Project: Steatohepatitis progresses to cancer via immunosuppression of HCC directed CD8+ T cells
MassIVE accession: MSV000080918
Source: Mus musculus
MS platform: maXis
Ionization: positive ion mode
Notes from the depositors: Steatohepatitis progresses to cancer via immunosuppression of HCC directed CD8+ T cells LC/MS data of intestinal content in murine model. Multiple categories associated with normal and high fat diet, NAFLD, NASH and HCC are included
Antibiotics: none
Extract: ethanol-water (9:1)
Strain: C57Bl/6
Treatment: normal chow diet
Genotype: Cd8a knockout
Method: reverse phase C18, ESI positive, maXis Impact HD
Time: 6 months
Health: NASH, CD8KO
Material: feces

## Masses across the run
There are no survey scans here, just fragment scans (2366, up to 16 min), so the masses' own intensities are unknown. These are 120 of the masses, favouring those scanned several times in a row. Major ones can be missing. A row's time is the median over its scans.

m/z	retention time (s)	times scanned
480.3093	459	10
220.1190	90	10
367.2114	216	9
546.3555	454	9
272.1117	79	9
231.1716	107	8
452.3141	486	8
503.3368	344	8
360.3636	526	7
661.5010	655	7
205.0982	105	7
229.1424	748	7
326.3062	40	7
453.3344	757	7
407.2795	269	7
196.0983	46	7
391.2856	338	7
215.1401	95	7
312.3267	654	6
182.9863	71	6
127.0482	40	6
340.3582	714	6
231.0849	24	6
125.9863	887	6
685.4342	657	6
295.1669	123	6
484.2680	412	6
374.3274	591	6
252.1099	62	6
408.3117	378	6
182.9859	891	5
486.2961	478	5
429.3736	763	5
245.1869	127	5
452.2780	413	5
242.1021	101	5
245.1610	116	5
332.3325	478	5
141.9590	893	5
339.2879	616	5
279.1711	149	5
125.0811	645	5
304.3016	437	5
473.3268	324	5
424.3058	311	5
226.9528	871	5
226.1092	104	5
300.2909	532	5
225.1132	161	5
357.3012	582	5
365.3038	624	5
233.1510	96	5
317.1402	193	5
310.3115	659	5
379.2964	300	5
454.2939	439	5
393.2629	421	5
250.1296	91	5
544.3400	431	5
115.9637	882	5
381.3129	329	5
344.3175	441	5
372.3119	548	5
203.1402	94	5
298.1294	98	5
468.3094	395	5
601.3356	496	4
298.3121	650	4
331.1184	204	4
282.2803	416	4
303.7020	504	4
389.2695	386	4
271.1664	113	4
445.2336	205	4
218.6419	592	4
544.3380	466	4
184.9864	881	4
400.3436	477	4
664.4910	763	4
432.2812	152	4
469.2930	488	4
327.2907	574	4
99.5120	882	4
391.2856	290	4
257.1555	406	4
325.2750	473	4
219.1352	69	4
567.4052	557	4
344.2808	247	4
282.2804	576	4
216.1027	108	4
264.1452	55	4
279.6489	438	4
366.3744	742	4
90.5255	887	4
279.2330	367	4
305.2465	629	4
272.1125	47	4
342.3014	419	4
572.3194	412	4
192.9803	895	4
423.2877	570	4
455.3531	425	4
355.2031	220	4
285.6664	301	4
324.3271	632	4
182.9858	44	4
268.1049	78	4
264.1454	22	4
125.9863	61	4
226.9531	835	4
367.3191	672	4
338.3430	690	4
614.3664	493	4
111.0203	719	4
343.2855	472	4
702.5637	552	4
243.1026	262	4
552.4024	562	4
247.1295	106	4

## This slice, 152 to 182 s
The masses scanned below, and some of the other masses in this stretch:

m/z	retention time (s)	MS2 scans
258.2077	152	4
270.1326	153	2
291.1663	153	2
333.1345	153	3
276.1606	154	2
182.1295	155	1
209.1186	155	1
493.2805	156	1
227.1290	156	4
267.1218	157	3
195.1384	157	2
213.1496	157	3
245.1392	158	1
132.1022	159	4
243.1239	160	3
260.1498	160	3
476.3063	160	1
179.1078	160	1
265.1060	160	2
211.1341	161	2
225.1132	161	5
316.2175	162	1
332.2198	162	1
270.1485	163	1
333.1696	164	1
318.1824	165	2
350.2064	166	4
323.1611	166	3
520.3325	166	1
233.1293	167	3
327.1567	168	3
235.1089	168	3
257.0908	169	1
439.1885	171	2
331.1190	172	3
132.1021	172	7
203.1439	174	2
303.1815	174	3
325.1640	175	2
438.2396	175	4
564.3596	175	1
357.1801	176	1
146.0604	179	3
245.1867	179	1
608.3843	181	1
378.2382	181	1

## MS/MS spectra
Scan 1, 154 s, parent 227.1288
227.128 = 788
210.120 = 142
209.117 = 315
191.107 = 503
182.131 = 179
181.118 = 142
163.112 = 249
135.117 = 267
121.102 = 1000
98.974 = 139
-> The ion is C12H19O4+. Confidence 0.99.
Fragment ions:
121.102 C9H13+
135.117 C10H15+
163.112 C11H15O+
191.107 C12H15O2+
209.117 C12H17O3+
227.128 C12H19O4+ precursor

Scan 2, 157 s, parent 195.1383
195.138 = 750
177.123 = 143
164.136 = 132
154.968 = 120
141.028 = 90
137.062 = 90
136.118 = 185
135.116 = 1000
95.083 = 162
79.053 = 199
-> The ion is C12H19O2+. Confidence 1.00.
Chance of each structure for C12H18O2 [M+H]+:
11% C=C(C)C1CC=C(C)C(OC(C)=O)C1
6% 2-(4-methylcyclohex-3-en-1-yl)prop-1-enyl acetate, CC(=O)OC=C(C)C1CC=C(C)CC1
6% 2-[(1R)-2-pent-2-enylcyclopent-2-en-1-yl]acetic acid, CCC=CCC1=CCCC1CC(=O)O
77% none of these
Fragment ions:
135.116 C10H15+
195.138 C12H19O2+ precursor

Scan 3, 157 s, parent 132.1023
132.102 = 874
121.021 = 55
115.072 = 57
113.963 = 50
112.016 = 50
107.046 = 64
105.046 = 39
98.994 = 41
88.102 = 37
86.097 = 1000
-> Ion C6H14NO2+, likely [M+H]+ of C6H13NO2; structure open. Confidence 0.99. Class: Carboxylic acids and derivatives.
Chance of each structure for C6H13NO2 [M+H]+:
20% Isoleucine, CCC(C)C(N)C(=O)O
5% Leucine, CC(C)CC(N)C(=O)O
4% (2-amino-3-methylbutan-2-yl) formate, CC(C)C(C)(N)OC=O
71% none of these
Fragment ions:
86.097 C5H12N+
132.102 C6H14NO2+ precursor

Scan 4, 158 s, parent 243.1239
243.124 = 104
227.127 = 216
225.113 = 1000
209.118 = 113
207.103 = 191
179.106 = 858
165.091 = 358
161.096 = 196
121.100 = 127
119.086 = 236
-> Ion C12H19O5+, likely [M+H]+ of C12H18O5; structure open. Confidence 0.96.
Chance of each structure for C12H18O5 [M+H]+:
10% O=C(O)CCC12CCCCC1(O)OC(=O)CC2
9% O=C(O)CCC1(CCC(=O)O)CCCCC1=O
7% O=C(O)CCCCC1C(=O)CCC1CC(=O)O (in silico)
5% CC1CCC(CC(=O)O)C(CCC(=O)O)C1=O
4% 3-[3-(2-carboxyethyl)-2-oxocyclohexyl]propanoic acid, O=C(O)CCC1CCCC(CCC(=O)O)C1=O
65% none of these
Fragment ions:
119.086 C9H11+
161.096 C11H13O+
165.091 C10H13O2+
179.106 C11H15O2+
207.103 C12H15O3+
225.113 C12H17O4+
243.124 C12H19O5+ precursor

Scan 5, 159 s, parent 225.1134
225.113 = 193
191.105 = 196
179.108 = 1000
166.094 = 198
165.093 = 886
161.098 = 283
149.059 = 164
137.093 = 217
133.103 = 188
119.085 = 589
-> Comes out with scan 4, and the two masses fit one molecule, C12H18O5, as [M+H]+ there and [M+H-H2O]+ here. The ion is then C12H17O4+.
Fragment ions:
149.059 C9H9O2+
161.098 C11H13O+
165.093 C10H13O2+
179.108 C11H15O2+
225.113 C12H17O4+ precursor

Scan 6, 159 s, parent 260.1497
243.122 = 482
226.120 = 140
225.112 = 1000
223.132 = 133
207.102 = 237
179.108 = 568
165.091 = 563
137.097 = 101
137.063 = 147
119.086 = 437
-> Elutes with scan 4, and the two masses fit one molecule, C12H18O5, as [M+H]+ there and [M+NH4]+ here. The ion is then C12H22NO5+.
Fragment ions:
119.086 C9H11+
137.097 C9H13O+
165.091 C10H13O2+
179.108 C11H15O2+
207.102 C12H15O3+
225.112 C12H17O4+
226.120 C12H18O4+•
243.122 C12H19O5+

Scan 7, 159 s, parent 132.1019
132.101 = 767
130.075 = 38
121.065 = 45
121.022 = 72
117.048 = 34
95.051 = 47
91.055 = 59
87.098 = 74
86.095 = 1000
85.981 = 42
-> Precursor loses CH2O2 to 86.095.

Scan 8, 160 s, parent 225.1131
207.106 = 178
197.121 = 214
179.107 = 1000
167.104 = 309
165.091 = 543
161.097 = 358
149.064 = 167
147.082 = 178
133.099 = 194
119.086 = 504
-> Elutes with scan 4, and together they fit one molecule, C12H18O5, as [M+H]+ there and [M+H-H2O]+ here. So this ion is probably C12H17O4+.
Fragment ions:
119.086 C9H11+
147.082 C10H11O+
161.097 C11H13O+
165.091 C10H13O2+
179.107 C11H15O2+

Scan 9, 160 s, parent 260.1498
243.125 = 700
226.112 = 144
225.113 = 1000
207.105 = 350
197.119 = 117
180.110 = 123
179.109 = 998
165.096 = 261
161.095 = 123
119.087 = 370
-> Appears at about the same time as scan 4, and the two masses fit one molecule, C12H18O5, as [M+H]+ there and [M+NH4]+ here. That would make the ion C12H22NO5+.

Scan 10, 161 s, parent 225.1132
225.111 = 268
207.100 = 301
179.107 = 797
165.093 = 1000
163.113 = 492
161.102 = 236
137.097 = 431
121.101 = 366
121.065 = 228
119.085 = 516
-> Appears at about the same time as scan 4, and together they fit one molecule, C12H18O5, as [M+H]+ there and [M+H-H2O]+ here. Without that clue: Precursor loses CH2O2 to 179.107, C2H4O2 to 165.093. Low-mass fragments fit 137.097 C9H13O+, 121.101 C9H13+, 119.085 C9H11+.

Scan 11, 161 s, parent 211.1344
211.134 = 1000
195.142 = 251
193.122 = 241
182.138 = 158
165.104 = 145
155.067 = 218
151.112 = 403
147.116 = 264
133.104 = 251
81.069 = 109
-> The ion is C12H19O3+.

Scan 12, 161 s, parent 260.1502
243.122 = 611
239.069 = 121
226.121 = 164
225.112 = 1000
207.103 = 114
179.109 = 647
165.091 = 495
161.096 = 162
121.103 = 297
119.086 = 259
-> Elutes with scan 4, and together they fit one molecule, C12H18O5, as [M+H]+ there and [M+NH4]+ here. So this ion is probably C12H22NO5+.
Fragment ions:
119.086 C9H11+
121.103 C9H13+
165.091 C10H13O2+
207.103 C12H15O3+
225.112 C12H17O4+
226.121 C12H18O4+•
243.122 C12H19O5+

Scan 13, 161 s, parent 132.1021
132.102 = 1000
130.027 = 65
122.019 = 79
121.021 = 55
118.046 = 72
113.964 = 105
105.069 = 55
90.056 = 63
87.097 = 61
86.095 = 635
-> The ion is C6H14NO2+. This scan alone may not settle the call.

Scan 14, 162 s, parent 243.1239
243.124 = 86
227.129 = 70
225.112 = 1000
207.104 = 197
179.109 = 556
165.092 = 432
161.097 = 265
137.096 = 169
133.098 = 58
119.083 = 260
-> Ion C12H19O5+, likely [M+H]+ of C12H18O5; structure open. Confidence 0.95.
Chance of each structure for C12H18O5 [M+H]+:
10% O=C(O)CCC12CCCCC1(O)OC(=O)CC2
9% O=C(O)CCC1(CCC(=O)O)CCCCC1=O
7% O=C(O)CCCCC1C(=O)CCC1CC(=O)O (in silico)
5% CC1CCC(CC(=O)O)C(CCC(=O)O)C1=O
4% 3-[3-(2-carboxyethyl)-2-oxocyclohexyl]propanoic acid, O=C(O)CCC1CCCC(CCC(=O)O)C1=O
65% none of these
Fragment ions:
137.096 C9H13O+
161.097 C11H13O+
165.092 C10H13O2+
207.104 C12H15O3+
225.112 C12H17O4+
243.124 C12H19O5+ precursor

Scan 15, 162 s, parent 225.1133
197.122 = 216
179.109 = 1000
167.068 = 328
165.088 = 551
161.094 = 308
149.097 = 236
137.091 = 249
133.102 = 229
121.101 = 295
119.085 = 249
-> Elutes with scan 4, and the two masses fit one molecule, C12H18O5, as [M+H]+ there and [M+H-H2O]+ here. So this ion is probably C12H17O4+.

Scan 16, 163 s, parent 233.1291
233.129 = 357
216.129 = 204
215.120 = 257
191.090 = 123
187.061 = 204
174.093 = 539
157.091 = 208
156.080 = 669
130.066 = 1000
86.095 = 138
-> The ion is C13H17N2O2+. This scan alone may not settle the call.

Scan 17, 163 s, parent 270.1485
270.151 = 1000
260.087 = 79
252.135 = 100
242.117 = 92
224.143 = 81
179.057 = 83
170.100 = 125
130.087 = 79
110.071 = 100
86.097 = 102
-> Tentative composition C17H20NO2+. This scan alone may not settle the call.

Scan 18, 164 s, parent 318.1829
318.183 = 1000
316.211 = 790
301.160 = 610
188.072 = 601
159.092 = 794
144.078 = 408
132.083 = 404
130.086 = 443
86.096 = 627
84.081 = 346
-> Ion C17H24N3O3+, likely [M+H]+ of C17H23N3O3; structure open.

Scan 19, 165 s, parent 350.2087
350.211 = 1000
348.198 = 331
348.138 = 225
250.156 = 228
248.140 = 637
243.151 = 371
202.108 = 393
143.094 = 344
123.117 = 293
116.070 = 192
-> Ion C18H28N3O4+, likely [M+H]+ of C18H27N3O4; structure open. This scan alone may not settle the call. Confidence 0.73.
Chance of each structure for C18H27N3O4 [M+H]+:
11% Leu-Ala-Phe, CC(C)CC(N)C(=O)NC(C)C(=O)NC(Cc1ccccc1)C(=O)O
8% Ala-Leu-Phe, CC(C)CC(NC(=O)C(C)N)C(=O)NC(Cc1ccccc1)C(=O)O
8% Ala-Ile-Phe, CCC(C)C(NC(=O)C(C)N)C(=O)NC(Cc1ccccc1)C(=O)O
7% Ile-Ala-Phe, CCC(C)C(N)C(=O)NC(C)C(=O)NC(Cc1ccccc1)C(=O)O
66% none of these
Fragment ions:
116.070 C5H10NO2+
123.117 C9H15+
202.108 C9H16NO4+
243.151 C15H19N2O+
248.140 C13H18N3O2+
250.156 C13H20N3O2+
350.211 C18H28N3O4+ precursor

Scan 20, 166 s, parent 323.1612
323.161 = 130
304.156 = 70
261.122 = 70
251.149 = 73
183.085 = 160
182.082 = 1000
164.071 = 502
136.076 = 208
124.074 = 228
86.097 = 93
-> Tentative composition C16H23N2O5+. This scan alone may not settle the call. Confidence 0.86.
Fragment ions:
86.097 C5H12N+
136.076 C8H10NO+
164.071 C9H10NO2+
182.082 C9H12NO3+
323.161 C16H23N2O5+ precursor

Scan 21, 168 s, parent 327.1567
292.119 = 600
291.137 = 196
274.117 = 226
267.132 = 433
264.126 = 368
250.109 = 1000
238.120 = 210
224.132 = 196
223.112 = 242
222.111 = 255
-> Tentative composition C15H23N2O6+. This scan alone may not settle the call.

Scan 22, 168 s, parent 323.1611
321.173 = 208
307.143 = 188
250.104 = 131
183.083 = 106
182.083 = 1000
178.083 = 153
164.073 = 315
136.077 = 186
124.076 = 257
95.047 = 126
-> Ion C16H23N2O5+, likely [M+H]+ of C16H22N2O5; structure open. Confidence 0.76.
Fragment ions:
124.076 C7H10NO+
136.077 C8H10NO+
182.083 C9H12NO3+
307.143 C16H21NO5+•

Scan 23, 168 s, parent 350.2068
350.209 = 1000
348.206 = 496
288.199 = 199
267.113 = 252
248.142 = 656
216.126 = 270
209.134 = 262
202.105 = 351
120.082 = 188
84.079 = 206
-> The ion is C18H28N3O4+. This scan alone may not settle the call.

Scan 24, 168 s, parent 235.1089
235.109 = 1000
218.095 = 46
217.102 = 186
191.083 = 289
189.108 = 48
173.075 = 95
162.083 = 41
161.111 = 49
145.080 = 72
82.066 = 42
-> Ion C12H15N2O3+, likely [M+H]+ of C12H14N2O3; structure open.

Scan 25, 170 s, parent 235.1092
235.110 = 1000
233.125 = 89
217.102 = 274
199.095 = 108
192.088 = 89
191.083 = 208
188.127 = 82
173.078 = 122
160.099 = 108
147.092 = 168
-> The ion is C12H15N2O3+. This scan alone may not settle the call.

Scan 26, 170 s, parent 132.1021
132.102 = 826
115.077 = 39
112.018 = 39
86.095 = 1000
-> The ion is C6H14NO2+.

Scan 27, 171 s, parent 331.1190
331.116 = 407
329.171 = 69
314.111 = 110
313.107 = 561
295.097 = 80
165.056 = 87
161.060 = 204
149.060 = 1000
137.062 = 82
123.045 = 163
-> Ion C18H19O6+, likely [M+H]+ of C18H18O6; structure open. Confidence 0.81.
Fragment ions:
123.045 C7H7O2+
149.060 C9H9O2+
161.060 C10H9O2+
165.056 C9H9O3+
295.097 C18H15O4+
313.107 C18H17O5+
331.116 C18H19O6+ precursor

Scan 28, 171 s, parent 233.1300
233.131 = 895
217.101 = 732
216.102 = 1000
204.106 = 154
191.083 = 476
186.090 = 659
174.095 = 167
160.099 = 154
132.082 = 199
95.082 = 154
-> Precursor loses C3H6 to 191.083. Low-mass fragments fit 132.082 C9H10N+.

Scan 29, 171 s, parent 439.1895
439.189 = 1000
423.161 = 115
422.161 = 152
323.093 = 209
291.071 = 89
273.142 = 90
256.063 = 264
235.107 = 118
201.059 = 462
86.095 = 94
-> Tentative composition C24H27N2O6+. This scan alone may not settle the call.

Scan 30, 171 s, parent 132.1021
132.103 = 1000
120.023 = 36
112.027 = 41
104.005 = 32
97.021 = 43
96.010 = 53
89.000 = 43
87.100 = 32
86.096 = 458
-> Ion C6H14NO2+, likely [M+H]+ of C6H13NO2; structure open. Confidence 0.98. Class: Carboxylic acids and derivatives.
Chance of each structure for C6H13NO2 [M+H]+:
35% Leucine, CC(C)CC(N)C(=O)O
4% Isoleucine, CCC(C)C(N)C(=O)O
61% none of these
Fragment ions:
86.096 C5H12N+
132.103 C6H14NO2+ precursor

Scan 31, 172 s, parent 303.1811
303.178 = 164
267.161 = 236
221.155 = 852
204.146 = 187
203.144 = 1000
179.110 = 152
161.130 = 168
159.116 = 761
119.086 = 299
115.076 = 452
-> The ion is C15H27O6+. This ion alone may not settle the call. Confidence 0.92.
Fragment ions:
115.076 C6H11O2+
119.086 C9H11+
203.144 C14H19O+
221.155 C14H21O2+
267.161 C15H23O4+
303.178 C15H27O6+ precursor

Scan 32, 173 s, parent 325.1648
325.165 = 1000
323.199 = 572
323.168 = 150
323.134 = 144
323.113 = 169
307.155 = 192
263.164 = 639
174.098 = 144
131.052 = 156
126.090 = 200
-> Tentative composition C15H26NaO6+. This ion alone may not settle the call.

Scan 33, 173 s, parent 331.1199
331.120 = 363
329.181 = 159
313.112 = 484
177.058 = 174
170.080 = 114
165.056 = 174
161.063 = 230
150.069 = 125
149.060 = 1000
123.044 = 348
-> Ion C18H19O6+, likely [M+H]+ of C18H18O6; structure open. This scan alone may not settle the call. Confidence 0.78.
Fragment ions:
123.044 C7H7O2+
149.060 C9H9O2+
150.069 C9H10O2+•
165.056 C9H9O3+
331.120 C18H19O6+ precursor

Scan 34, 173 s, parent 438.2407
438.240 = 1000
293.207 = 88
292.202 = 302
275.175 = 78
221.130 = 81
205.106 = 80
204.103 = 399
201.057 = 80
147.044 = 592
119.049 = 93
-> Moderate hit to Dicoumaroyl Spermidine, O=C(C=Cc1ccc(O)cc1)NCCCCNCCCNC(=O)C=Cc1ccc(O)cc1; C25H31N3O4 as [M+H]+. The formula is firmer than the structure. Class: Benzene and substituted derivatives.
Fragment ions:
119.049 C8H7O+
147.044 C9H7O2+
204.103 C12H14NO2+
221.130 C12H17N2O2+
275.175 C16H23N2O2+
292.202 C16H26N3O2+
438.240 C25H32N3O4+ precursor

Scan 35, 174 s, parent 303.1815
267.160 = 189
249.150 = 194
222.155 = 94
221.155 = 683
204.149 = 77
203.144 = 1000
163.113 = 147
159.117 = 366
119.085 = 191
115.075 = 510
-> Ion C15H27O6+, likely [M+H]+ of C15H26O6; structure open. Confidence 0.72.
Fragment ions:
115.075 C6H11O2+
119.085 C9H11+
159.117 C12H15+
163.113 C11H15O+
203.144 C14H19O+
221.155 C14H21O2+
249.150 C15H21O3+
267.160 C15H23O4+

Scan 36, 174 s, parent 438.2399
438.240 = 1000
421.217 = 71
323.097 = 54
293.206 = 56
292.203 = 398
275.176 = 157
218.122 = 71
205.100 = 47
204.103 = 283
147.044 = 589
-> Likely Dicoumaroyl Spermidine, O=C(C=Cc1ccc(O)cc1)NCCCCNCCCNC(=O)C=Cc1ccc(O)cc1 (C25H31N3O4, [M+H]+). Confidence 0.74.
Chance of each structure for C25H31N3O4 [M+H]+:
74% Dicoumaroyl Spermidine, O=C(C=Cc1ccc(O)cc1)NCCCCNCCCNC(=O)C=Cc1ccc(O)cc1
7% O=C1CC(c2ccc(O)cc2)NCCCN(C(=O)C=Cc2ccc(O)cc2)CCCCN1
19% none of these
Fragment ions:
147.044 C9H7O2+ coumaroyl acylium
204.103 C12H14NO2+ from *CCCNC(=O)C=Cc1ccc(O)cc1
275.176 C16H23N2O2+
292.203 C16H26N3O2+
438.240 C25H32N3O4+ precursor

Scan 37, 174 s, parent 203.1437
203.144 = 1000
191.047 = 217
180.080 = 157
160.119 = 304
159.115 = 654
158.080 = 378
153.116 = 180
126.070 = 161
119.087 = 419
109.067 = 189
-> The ion is C14H19O+. This scan alone may not settle the call. Much of the strong signal is not assigned to this ion.

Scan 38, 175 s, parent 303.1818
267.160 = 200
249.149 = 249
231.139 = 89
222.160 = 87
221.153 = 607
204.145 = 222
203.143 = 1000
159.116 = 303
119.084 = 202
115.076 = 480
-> Ion C15H27O6+, likely [M+H]+ of C15H26O6; structure open. Confidence 0.71.
Fragment ions:
115.076 C6H11O2+
203.143 C14H19O+
231.139 C15H19O2+
249.149 C15H21O3+
267.160 C15H23O4+

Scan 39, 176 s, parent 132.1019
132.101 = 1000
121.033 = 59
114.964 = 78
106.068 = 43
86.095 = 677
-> The ion is C6H14NO2+.

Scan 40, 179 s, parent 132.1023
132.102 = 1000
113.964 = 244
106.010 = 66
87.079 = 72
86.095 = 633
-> The ion is C6H14NO2+. This scan alone may not settle the call.

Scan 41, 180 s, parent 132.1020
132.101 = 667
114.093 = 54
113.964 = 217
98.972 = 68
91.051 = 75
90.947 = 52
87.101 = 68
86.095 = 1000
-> The ion is C6H14NO2+. This scan alone may not settle the call.

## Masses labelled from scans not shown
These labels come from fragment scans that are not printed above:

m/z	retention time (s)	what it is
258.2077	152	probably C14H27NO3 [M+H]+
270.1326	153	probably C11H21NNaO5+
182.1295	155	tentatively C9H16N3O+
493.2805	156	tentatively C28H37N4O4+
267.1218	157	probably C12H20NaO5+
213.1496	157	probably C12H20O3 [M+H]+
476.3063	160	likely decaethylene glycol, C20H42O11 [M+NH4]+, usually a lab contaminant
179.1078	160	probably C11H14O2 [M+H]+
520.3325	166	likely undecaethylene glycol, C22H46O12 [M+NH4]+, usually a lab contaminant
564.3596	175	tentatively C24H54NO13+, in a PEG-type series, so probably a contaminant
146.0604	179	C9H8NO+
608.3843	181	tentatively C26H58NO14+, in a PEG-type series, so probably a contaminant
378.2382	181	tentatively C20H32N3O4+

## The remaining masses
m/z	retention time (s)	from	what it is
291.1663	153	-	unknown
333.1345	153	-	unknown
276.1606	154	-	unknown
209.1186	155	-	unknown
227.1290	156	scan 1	C12H19O4+
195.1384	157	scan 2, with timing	probably [M+H-H2O]+ of the molecule that gives 213.1496 (C12H20O3)
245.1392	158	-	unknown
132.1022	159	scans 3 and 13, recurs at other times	probably C6H13NO2 [M+H]+ (perhaps background, or a peak's tail)
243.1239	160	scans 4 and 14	probably C12H18O5 [M+H]+
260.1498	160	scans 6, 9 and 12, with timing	probably [M+NH4]+ of the molecule that gives 243.1239 (C12H18O5)
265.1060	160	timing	probably [M+Na]+ of the molecule that gives 243.1239 (C12H18O5)
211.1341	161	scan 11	probably C12H19O3+
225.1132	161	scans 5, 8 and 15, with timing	probably [M+H-H2O]+ of the molecule that gives 243.1239 (C12H18O5)
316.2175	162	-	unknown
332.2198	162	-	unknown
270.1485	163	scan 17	tentatively C17H20NO2+
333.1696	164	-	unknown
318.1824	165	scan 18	probably C17H23N3O3 [M+H]+
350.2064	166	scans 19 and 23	probably C18H27N3O4 [M+H]+
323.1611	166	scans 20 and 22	probably C16H22N2O5 [M+H]+
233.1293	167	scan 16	probably C13H17N2O2+
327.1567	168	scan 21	tentatively C15H23N2O6+
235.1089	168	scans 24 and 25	probably C12H14N2O3 [M+H]+
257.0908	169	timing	probably [M+Na]+ of the molecule that gives 235.1089 (C12H14N2O3)
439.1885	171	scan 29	tentatively C24H27N2O6+
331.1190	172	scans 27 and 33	probably C18H18O6 [M+H]+
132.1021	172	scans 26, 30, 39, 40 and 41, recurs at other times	probably C6H13NO2 [M+H]+ (perhaps background, or a peak's tail)
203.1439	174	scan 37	probably C14H19O+ (the spectrum may be mixed)
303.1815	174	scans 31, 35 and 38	probably C15H26O6 [M+H]+
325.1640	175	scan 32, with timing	probably [M+Na]+ of the molecule that gives 303.1815 (C15H26O6)
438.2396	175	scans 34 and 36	likely Dicoumaroyl Spermidine, C25H31N3O4 [M+H]+
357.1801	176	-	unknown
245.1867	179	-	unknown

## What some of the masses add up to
- At 157 s, 2 masses probably come from one molecule, C12H20O3: 213.1496 [M+H]+ and 195.1384 [M+H-H2O]+.
- At 160 s, 4 masses probably come from one molecule, C12H18O5: 243.1239 [M+H]+, 265.1060 [M+Na]+, 260.1498 [M+NH4]+ and 225.1132 [M+H-H2O]+.
- At 168 s, 2 masses probably come from one molecule, C12H14N2O3: 235.1089 [M+H]+ and 257.0908 [M+Na]+.
- At 174 s, 2 masses probably come from one molecule, C15H26O6: 303.1815 [M+H]+ and 325.1640 [M+Na]+.